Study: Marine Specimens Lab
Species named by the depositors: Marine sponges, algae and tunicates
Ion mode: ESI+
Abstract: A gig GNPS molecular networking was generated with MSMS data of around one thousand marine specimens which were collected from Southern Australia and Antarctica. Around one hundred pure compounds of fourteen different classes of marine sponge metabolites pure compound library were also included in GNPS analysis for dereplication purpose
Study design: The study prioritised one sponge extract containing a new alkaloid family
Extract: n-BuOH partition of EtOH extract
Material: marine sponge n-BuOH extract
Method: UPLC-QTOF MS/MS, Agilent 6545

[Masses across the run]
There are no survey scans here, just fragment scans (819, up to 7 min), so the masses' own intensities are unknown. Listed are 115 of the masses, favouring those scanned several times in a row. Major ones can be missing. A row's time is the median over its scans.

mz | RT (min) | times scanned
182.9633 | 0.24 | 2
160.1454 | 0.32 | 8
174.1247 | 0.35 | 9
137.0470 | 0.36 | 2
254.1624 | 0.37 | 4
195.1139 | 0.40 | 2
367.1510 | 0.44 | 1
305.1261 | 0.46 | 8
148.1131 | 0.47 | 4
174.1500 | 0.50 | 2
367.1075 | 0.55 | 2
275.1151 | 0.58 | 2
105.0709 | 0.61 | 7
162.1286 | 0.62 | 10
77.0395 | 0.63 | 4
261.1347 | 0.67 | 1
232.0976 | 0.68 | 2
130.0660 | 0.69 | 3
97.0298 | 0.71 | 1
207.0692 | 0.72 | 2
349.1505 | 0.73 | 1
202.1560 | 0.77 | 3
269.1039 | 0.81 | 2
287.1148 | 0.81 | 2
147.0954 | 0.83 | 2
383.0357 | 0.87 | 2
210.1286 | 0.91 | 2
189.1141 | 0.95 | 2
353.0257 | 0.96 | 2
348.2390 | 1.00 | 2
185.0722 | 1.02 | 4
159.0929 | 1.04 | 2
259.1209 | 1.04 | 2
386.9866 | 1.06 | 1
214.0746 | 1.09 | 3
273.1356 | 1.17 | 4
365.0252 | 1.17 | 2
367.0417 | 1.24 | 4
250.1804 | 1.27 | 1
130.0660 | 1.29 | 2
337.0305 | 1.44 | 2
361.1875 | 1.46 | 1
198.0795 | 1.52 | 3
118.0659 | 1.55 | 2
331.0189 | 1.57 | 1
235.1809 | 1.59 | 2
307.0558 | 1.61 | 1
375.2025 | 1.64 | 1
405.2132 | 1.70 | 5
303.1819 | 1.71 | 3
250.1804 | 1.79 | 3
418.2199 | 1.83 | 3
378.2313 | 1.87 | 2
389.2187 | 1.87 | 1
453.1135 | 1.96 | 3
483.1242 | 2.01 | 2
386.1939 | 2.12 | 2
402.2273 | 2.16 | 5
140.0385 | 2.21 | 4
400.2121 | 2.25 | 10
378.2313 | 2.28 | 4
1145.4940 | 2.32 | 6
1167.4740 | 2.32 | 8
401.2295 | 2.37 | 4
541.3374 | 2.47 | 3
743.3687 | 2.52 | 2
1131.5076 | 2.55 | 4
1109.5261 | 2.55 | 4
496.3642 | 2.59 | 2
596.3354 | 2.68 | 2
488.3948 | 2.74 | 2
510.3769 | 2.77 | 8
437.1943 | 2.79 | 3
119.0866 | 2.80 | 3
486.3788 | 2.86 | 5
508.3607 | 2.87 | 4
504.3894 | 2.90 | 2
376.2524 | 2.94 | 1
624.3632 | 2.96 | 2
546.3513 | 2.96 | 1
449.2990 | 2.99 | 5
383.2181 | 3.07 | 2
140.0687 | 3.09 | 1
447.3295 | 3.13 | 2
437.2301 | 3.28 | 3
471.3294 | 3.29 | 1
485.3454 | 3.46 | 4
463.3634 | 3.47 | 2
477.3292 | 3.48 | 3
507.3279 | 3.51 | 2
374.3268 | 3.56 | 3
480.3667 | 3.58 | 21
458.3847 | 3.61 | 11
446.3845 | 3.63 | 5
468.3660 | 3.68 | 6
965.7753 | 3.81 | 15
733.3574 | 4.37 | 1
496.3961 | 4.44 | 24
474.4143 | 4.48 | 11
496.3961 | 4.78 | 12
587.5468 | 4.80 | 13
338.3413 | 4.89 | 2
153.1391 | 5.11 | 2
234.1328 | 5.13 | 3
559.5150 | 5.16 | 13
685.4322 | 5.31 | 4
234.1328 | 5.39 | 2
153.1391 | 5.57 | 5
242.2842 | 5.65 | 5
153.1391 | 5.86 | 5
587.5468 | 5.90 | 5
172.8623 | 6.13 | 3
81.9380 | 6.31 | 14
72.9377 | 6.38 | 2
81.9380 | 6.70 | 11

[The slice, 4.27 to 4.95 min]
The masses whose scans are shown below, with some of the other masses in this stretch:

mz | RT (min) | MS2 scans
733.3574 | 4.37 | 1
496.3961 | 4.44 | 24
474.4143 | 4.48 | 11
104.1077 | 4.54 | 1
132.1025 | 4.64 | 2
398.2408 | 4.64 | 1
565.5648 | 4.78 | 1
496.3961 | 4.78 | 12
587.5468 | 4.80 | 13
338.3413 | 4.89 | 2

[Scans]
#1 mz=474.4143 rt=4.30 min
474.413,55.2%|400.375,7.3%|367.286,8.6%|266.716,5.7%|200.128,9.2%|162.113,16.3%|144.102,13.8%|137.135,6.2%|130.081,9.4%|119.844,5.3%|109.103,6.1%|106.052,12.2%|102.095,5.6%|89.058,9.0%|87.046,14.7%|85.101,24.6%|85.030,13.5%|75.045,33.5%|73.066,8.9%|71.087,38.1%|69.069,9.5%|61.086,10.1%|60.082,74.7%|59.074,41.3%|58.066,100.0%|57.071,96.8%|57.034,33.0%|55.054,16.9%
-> Ion formula probably C27H56NO5+.
Peak formulas, by exact mass:
  55.054 = C4H7+
  57.034 = C3H5O+
  57.071 = C4H9+
  58.066 = C3H8N+
  60.082 = C3H10N+
  69.069 = C5H9+
  73.066 = C4H9O+
  75.045 = C3H7O2+
  85.030 = C4H5O2+
  85.101 = C6H13+
  144.102 = C7H14NO2+
  162.113 = C7H16NO3+
  200.128 = C10H18NO3+
  400.375 = C24H50NO3+ (loss of C3H6O2)
  474.413 = C27H56NO5+ (precursor)

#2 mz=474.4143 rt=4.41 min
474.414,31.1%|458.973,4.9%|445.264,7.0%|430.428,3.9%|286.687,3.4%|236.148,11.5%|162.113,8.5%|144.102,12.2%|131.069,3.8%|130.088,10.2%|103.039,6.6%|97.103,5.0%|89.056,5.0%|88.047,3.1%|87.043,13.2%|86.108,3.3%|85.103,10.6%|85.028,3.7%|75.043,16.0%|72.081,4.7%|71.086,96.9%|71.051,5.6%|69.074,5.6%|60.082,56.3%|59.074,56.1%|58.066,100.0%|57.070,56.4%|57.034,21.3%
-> Ion formula probably C27H56NO5+.
Peak formulas, by exact mass:
  57.034 = C3H5O+
  57.070 = C4H9+
  58.066 = C3H8N+
  71.086 = C5H11+
  72.081 = C4H10N+
  75.043 = C3H7O2+
  87.043 = C4H7O2+
  103.039 = C4H7O3+
  144.102 = C7H14NO2+
  162.113 = C7H16NO3+
  236.148 = C10H22NO5+
  474.414 = C27H56NO5+ (precursor)

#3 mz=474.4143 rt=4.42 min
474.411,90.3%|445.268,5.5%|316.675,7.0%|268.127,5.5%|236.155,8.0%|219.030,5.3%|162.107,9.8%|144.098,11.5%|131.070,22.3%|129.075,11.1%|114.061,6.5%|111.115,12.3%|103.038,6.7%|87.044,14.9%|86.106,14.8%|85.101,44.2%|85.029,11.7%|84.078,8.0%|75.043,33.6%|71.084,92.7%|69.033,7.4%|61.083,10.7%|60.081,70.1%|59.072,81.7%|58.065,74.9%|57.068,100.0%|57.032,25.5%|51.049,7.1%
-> Ion formula probably C27H56NO5+.
Peak formulas, by exact mass:
  57.068 = C4H9+
  58.065 = C3H8N+
  60.081 = C3H10N+
  69.033 = C4H5O+
  71.084 = C5H11+
  75.043 = C3H7O2+
  85.029 = C4H5O2+
  85.101 = C6H13+
  87.044 = C4H7O2+
  103.038 = C4H7O3+
  131.070 = C6H11O3+
  474.411 = C27H56NO5+ (precursor)

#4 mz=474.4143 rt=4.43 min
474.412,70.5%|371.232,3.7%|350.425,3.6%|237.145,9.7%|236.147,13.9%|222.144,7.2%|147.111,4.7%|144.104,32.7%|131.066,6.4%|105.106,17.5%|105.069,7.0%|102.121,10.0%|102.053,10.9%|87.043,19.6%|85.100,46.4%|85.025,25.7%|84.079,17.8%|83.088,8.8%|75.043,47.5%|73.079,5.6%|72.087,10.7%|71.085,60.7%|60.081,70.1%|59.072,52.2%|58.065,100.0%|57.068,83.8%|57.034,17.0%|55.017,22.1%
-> Ion formula probably C27H56NO5+.
Peak formulas, by exact mass:
  55.017 = C3H3O+
  57.034 = C3H5O+
  57.068 = C4H9+
  58.065 = C3H8N+
  60.081 = C3H10N+
  71.085 = C5H11+
  75.043 = C3H7O2+
  85.100 = C6H13+
  87.043 = C4H7O2+
  102.053 = C4H8NO2+
  105.069 = C8H9+
  236.147 = C10H22NO5+
  474.412 = C27H56NO5+ (precursor)

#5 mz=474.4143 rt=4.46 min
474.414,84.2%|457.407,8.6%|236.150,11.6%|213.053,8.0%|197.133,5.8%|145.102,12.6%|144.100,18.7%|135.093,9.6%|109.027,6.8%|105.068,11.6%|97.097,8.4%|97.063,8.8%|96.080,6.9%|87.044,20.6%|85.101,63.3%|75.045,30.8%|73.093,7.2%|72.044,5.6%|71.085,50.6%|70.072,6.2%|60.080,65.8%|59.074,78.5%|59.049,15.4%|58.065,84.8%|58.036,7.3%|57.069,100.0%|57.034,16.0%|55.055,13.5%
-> Ion formula probably C27H56NO5+.
Peak formulas, by exact mass:
  55.055 = C4H7+
  57.034 = C3H5O+
  57.069 = C4H9+
  58.065 = C3H8N+
  59.049 = C3H7O+
  60.080 = C3H10N+
  71.085 = C5H11+
  72.044 = C3H6NO+
  75.045 = C3H7O2+
  85.101 = C6H13+
  87.044 = C4H7O2+
  96.080 = C6H10N+
  105.068 = C8H9+
  109.027 = C6H5O2+
  144.100 = C7H14NO2+
  145.102 = C11H13+
  197.133 = C15H17+
  236.150 = C10H22NO5+
  474.414 = C27H56NO5+ (precursor)

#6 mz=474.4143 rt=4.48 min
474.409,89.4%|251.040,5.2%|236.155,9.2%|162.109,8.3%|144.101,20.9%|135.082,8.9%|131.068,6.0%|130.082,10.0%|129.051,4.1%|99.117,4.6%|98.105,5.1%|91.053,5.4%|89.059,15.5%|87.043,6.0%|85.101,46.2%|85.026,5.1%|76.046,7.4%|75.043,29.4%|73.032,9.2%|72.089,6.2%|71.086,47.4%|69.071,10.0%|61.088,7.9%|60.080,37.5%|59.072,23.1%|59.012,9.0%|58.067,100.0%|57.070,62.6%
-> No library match. No confident formula. Small ions: 89.059 C4H9O2+, 87.043 C4H7O2+, 85.101 C6H13+, 75.043 C3H7O2+, 71.086 C5H11+, 69.071 C5H9+, 60.080 C3H10N+, 59.012 C2H3O2+, 57.070 C4H9+.

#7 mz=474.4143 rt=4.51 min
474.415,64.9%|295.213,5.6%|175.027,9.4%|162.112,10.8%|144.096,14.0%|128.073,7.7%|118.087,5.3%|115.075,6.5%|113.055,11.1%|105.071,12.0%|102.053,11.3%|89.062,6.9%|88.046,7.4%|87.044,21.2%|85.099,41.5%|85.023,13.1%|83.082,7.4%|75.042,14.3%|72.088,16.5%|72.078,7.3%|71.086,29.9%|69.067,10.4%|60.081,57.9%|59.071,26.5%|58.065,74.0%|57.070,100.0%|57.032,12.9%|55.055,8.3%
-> Ion formula probably C27H56NO5+.
Peak formulas, by exact mass:
  55.055 = C4H7+
  57.032 = C3H5O+
  57.070 = C4H9+
  58.065 = C3H8N+
  60.081 = C3H10N+
  71.086 = C5H11+
  87.044 = C4H7O2+
  102.053 = C4H8NO2+
  115.075 = C6H11O2+
  118.087 = C5H12NO2+
  162.112 = C7H16NO3+
  474.415 = C27H56NO5+ (precursor)

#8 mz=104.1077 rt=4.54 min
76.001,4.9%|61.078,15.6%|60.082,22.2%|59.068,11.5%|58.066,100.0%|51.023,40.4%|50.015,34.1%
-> Composition C5H14NO+; not identified further.

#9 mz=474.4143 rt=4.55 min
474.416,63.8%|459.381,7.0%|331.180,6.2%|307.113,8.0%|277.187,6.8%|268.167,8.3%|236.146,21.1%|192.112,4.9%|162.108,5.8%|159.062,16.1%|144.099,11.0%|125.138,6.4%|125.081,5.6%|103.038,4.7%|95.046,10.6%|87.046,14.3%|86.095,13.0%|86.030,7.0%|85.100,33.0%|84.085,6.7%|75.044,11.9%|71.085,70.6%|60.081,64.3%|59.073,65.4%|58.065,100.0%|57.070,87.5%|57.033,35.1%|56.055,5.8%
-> Ion formula probably C27H56NO5+.
Peak formulas, by exact mass:
  57.033 = C3H5O+
  57.070 = C4H9+
  58.065 = C3H8N+
  60.081 = C3H10N+
  71.085 = C5H11+
  75.044 = C3H7O2+
  85.100 = C6H13+
  86.095 = C5H12N+
  103.038 = C4H7O3+
  474.416 = C27H56NO5+ (precursor)

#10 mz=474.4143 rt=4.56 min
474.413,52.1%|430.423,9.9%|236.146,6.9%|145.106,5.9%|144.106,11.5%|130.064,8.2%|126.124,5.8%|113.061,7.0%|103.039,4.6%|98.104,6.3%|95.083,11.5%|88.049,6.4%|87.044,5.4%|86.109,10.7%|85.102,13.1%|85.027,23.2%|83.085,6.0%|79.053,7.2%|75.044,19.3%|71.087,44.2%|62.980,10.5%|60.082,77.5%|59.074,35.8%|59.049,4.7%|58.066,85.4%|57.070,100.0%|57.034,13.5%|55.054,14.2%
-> Ion formula probably C27H56NO5+.
Peak formulas, by exact mass:
  55.054 = C4H7+
  57.034 = C3H5O+
  57.070 = C4H9+
  58.066 = C3H8N+
  59.049 = C3H7O+
  71.087 = C5H11+
  75.044 = C3H7O2+
  79.053 = C6H7+
  83.085 = C6H11+
  85.027 = C4H5O2+
  85.102 = C6H13+
  87.044 = C4H7O2+
  103.039 = C4H7O3+
  130.064 = C9H8N+
  430.423 = C26H56NO3+ (loss of CO2)
  474.413 = C27H56NO5+ (precursor)

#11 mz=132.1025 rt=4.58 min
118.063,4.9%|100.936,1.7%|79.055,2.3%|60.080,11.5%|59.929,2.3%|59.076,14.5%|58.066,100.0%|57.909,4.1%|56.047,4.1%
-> Composition C6H14NO2+; not identified further.
Structure candidates, most likely first:
  14% Alanine betaine, CC(C(=O)[O-])[N+](C)(C)C as [M+H]+
  6% (2-methoxy-2-oxoethyl)-trimethylazanium, COC(=O)C[N+](C)(C)C as [M]+
  5% Beta-alanine betaine, C[N+](C)(C)CCC(=O)[O-] as [M+H]+
  3% (3-hydroxy-2-oxopropyl)-trimethylazanium, C[N+](C)(C)CC(=O)CO as [M]+
  72% other
Peak formulas, by exact mass:
  58.066 = C3H8N+ (loss of C3H6O2)
  60.080 = C3H10N+ (loss of C3H4O2)

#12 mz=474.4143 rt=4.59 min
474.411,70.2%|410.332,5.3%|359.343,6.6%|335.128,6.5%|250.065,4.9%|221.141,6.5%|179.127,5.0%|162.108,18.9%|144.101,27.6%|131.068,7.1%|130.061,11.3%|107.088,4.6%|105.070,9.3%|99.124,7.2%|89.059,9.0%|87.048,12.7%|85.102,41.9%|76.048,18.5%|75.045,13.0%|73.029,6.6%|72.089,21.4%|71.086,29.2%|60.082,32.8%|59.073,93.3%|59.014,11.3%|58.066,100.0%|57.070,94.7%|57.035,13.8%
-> Ion formula probably C27H56NO5+.
Peak formulas, by exact mass:
  57.035 = C3H5O+
  57.070 = C4H9+
  58.066 = C3H8N+
  59.014 = C2H3O2+
  60.082 = C3H10N+
  71.086 = C5H11+
  73.029 = C3H5O2+
  75.045 = C3H7O2+
  85.102 = C6H13+
  105.070 = C8H9+
  144.101 = C7H14NO2+
  179.127 = C8H19O4+
  474.411 = C27H56NO5+ (precursor)

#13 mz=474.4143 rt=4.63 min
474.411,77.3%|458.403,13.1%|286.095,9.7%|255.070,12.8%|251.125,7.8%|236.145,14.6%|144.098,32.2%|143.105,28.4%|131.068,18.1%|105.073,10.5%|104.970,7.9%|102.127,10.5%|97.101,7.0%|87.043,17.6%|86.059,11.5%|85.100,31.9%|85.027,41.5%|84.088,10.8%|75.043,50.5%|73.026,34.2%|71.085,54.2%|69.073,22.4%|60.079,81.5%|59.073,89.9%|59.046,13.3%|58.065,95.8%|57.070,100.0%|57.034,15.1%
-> Ion formula probably C27H56NO5+.
Peak formulas, by exact mass:
  57.034 = C3H5O+
  57.070 = C4H9+
  58.065 = C3H8N+
  60.079 = C3H10N+
  71.085 = C5H11+
  75.043 = C3H7O2+
  85.027 = C4H5O2+
  85.100 = C6H13+
  86.059 = C4H8NO+
  87.043 = C4H7O2+
  97.101 = C7H13+
  102.127 = C6H16N+
  474.411 = C27H56NO5+ (precursor)

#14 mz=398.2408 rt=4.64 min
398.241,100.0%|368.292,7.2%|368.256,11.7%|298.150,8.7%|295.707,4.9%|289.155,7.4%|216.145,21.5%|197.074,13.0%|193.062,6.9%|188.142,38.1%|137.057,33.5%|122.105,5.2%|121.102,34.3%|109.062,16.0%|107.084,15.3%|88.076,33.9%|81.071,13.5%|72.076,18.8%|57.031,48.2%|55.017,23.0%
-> Ion formula probably C21H33N3NaO3+. Another ion of the same compound would help confirm this.
Peak formulas, by exact mass:
  55.017 = C3H3O+
  81.071 = C6H9+
  88.076 = C4H10NO+
  121.102 = C9H13+
  137.057 = C6H10NaO2+
  298.150 = C15H21N3NaO2+
  398.241 = C21H33N3NaO3+ (precursor)

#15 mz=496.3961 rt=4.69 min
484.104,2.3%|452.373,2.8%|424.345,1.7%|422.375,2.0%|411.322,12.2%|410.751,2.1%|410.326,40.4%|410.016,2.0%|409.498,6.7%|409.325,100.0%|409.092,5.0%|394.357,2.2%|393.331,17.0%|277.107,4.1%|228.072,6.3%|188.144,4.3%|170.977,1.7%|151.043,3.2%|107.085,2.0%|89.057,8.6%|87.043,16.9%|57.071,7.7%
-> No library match. No confident formula. Small ions: 87.043 C4H7O2+, 57.071 C4H9+.

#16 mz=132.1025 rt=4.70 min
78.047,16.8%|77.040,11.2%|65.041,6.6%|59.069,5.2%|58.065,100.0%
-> C6H14NO2+; most likely C6H13NO2 as [M+H]+. No structure assigned.
Structure candidates, most likely first:
  32% Alanine betaine, CC(C(=O)[O-])[N+](C)(C)C as [M+H]+
  7% (2-methoxy-2-oxoethyl)-trimethylazanium, COC(=O)C[N+](C)(C)C as [M]+
  4% Beta-alanine betaine, C[N+](C)(C)CCC(=O)[O-] as [M+H]+
  4% (3-hydroxy-2-oxopropyl)-trimethylazanium, C[N+](C)(C)CC(=O)CO as [M]+
  53% other
Peak formulas, by exact mass:
  58.065 = C3H8N+ (loss of C3H6O2)

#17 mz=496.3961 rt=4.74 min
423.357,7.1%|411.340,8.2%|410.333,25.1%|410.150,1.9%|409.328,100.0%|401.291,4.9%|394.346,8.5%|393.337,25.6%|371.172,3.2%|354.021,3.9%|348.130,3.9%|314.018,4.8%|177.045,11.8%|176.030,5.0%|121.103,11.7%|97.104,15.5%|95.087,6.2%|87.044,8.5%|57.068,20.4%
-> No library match. No confident formula. Small ions: 95.087 C7H11+, 87.044 C4H7O2+.

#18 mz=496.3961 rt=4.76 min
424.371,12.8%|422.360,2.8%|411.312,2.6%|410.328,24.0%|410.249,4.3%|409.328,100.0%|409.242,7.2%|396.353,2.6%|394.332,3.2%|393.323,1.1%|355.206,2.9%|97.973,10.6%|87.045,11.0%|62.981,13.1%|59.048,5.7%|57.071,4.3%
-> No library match. Candidate ion formulas, none certain: C29H54NO5+, score 0.35. Small ions: 87.045 C4H7O2+, 59.048 C3H7O+.

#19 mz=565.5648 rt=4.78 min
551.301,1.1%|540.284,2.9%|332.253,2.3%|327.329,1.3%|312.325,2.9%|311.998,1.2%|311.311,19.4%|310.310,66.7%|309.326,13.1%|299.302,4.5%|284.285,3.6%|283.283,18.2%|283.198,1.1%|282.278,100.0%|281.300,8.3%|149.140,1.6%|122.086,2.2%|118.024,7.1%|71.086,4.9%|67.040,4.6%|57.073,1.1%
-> Likely N-[2-(hexadecanoylamino)ethyl]octadecanamide, CCCCCCCCCCCCCCCCCC(=O)NCCNC(=O)CCCCCCCCCCCCCCC or a close isomer (C36H72N2O2, [M+H]+). This scan alone may not settle the call.
Peak formulas, by exact mass:
  71.086 = C5H11+
  282.278 = C18H36NO+
  309.326 = C20H41N2+
  310.310 = C20H40NO+

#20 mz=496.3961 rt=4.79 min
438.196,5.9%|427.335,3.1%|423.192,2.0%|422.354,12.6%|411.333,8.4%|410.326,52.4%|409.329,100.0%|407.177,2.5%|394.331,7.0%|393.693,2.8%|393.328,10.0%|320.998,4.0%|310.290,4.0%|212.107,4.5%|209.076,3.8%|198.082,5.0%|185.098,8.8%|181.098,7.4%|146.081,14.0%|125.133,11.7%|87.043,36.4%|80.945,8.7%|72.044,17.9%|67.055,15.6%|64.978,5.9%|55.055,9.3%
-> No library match. No confident formula. Small ions: 146.081 C6H12NO3+, 125.133 C9H17+, 87.043 C4H7O2+, 72.044 C3H6NO+, 67.055 C5H7+, 55.055 C4H7+.

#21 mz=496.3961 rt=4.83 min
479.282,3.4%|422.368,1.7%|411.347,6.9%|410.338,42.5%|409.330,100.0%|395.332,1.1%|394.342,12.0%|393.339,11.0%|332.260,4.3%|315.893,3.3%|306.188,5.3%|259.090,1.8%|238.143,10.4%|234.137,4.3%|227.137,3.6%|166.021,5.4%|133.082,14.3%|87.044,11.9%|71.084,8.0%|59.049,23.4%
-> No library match. No confident formula. Small ions: 87.044 C4H7O2+, 59.049 C3H7O+.

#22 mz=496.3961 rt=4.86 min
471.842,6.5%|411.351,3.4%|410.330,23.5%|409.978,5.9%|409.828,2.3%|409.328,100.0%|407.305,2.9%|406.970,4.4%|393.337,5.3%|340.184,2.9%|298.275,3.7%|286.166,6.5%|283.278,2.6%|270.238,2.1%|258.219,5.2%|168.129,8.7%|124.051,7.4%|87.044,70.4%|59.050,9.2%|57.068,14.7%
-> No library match. Candidate ion formulas, none certain: C29H54NO5+, score 0.48. Small ions: 87.044 C4H7O2+, 59.050 C3H7O+, 57.068 C4H9+.

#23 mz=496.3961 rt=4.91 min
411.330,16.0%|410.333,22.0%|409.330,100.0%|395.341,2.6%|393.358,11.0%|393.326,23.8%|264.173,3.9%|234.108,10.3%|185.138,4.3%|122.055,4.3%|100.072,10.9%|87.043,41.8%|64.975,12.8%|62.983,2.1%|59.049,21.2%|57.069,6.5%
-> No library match. No confident formula. Small ions: 87.043 C4H7O2+, 59.049 C3H7O+, 57.069 C4H9+.

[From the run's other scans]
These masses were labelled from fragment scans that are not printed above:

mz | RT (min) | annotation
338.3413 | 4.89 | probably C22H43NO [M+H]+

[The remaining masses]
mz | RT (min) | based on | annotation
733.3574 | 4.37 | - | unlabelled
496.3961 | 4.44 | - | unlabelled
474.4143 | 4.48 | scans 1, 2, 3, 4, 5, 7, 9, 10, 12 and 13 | tentatively C27H56NO5+
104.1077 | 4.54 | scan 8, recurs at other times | probably C5H14NO+ (perhaps background, or a peak's tail)
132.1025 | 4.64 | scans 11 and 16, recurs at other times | probably C6H13NO2 [M+H]+ (perhaps background, or a peak's tail)
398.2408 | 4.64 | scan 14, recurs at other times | tentatively C21H33N3NaO3+ (perhaps background, or a peak's tail)
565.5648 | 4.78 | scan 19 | likely N-[2-(hexadecanoylamino)ethyl]octadecanamide or an isomer, C36H72N2O2 [M+H]+, usually a lab contaminant
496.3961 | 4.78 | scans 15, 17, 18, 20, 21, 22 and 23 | unlabelled
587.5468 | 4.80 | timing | probably [M+Na]+ of the molecule that gives 565.5648 (likely N-[2-(hexadecanoylamino)ethyl]octadecanamide or an isomer), usually a lab contaminant

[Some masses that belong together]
- At 4.78 min, 2 masses probably come from one molecule, likely N-[2-(hexadecanoylamino)ethyl]octadecanamide or an isomer (C36H72N2O2), usually a lab contaminant: 565.5648 [M+H]+ and 587.5468 [M+Na]+.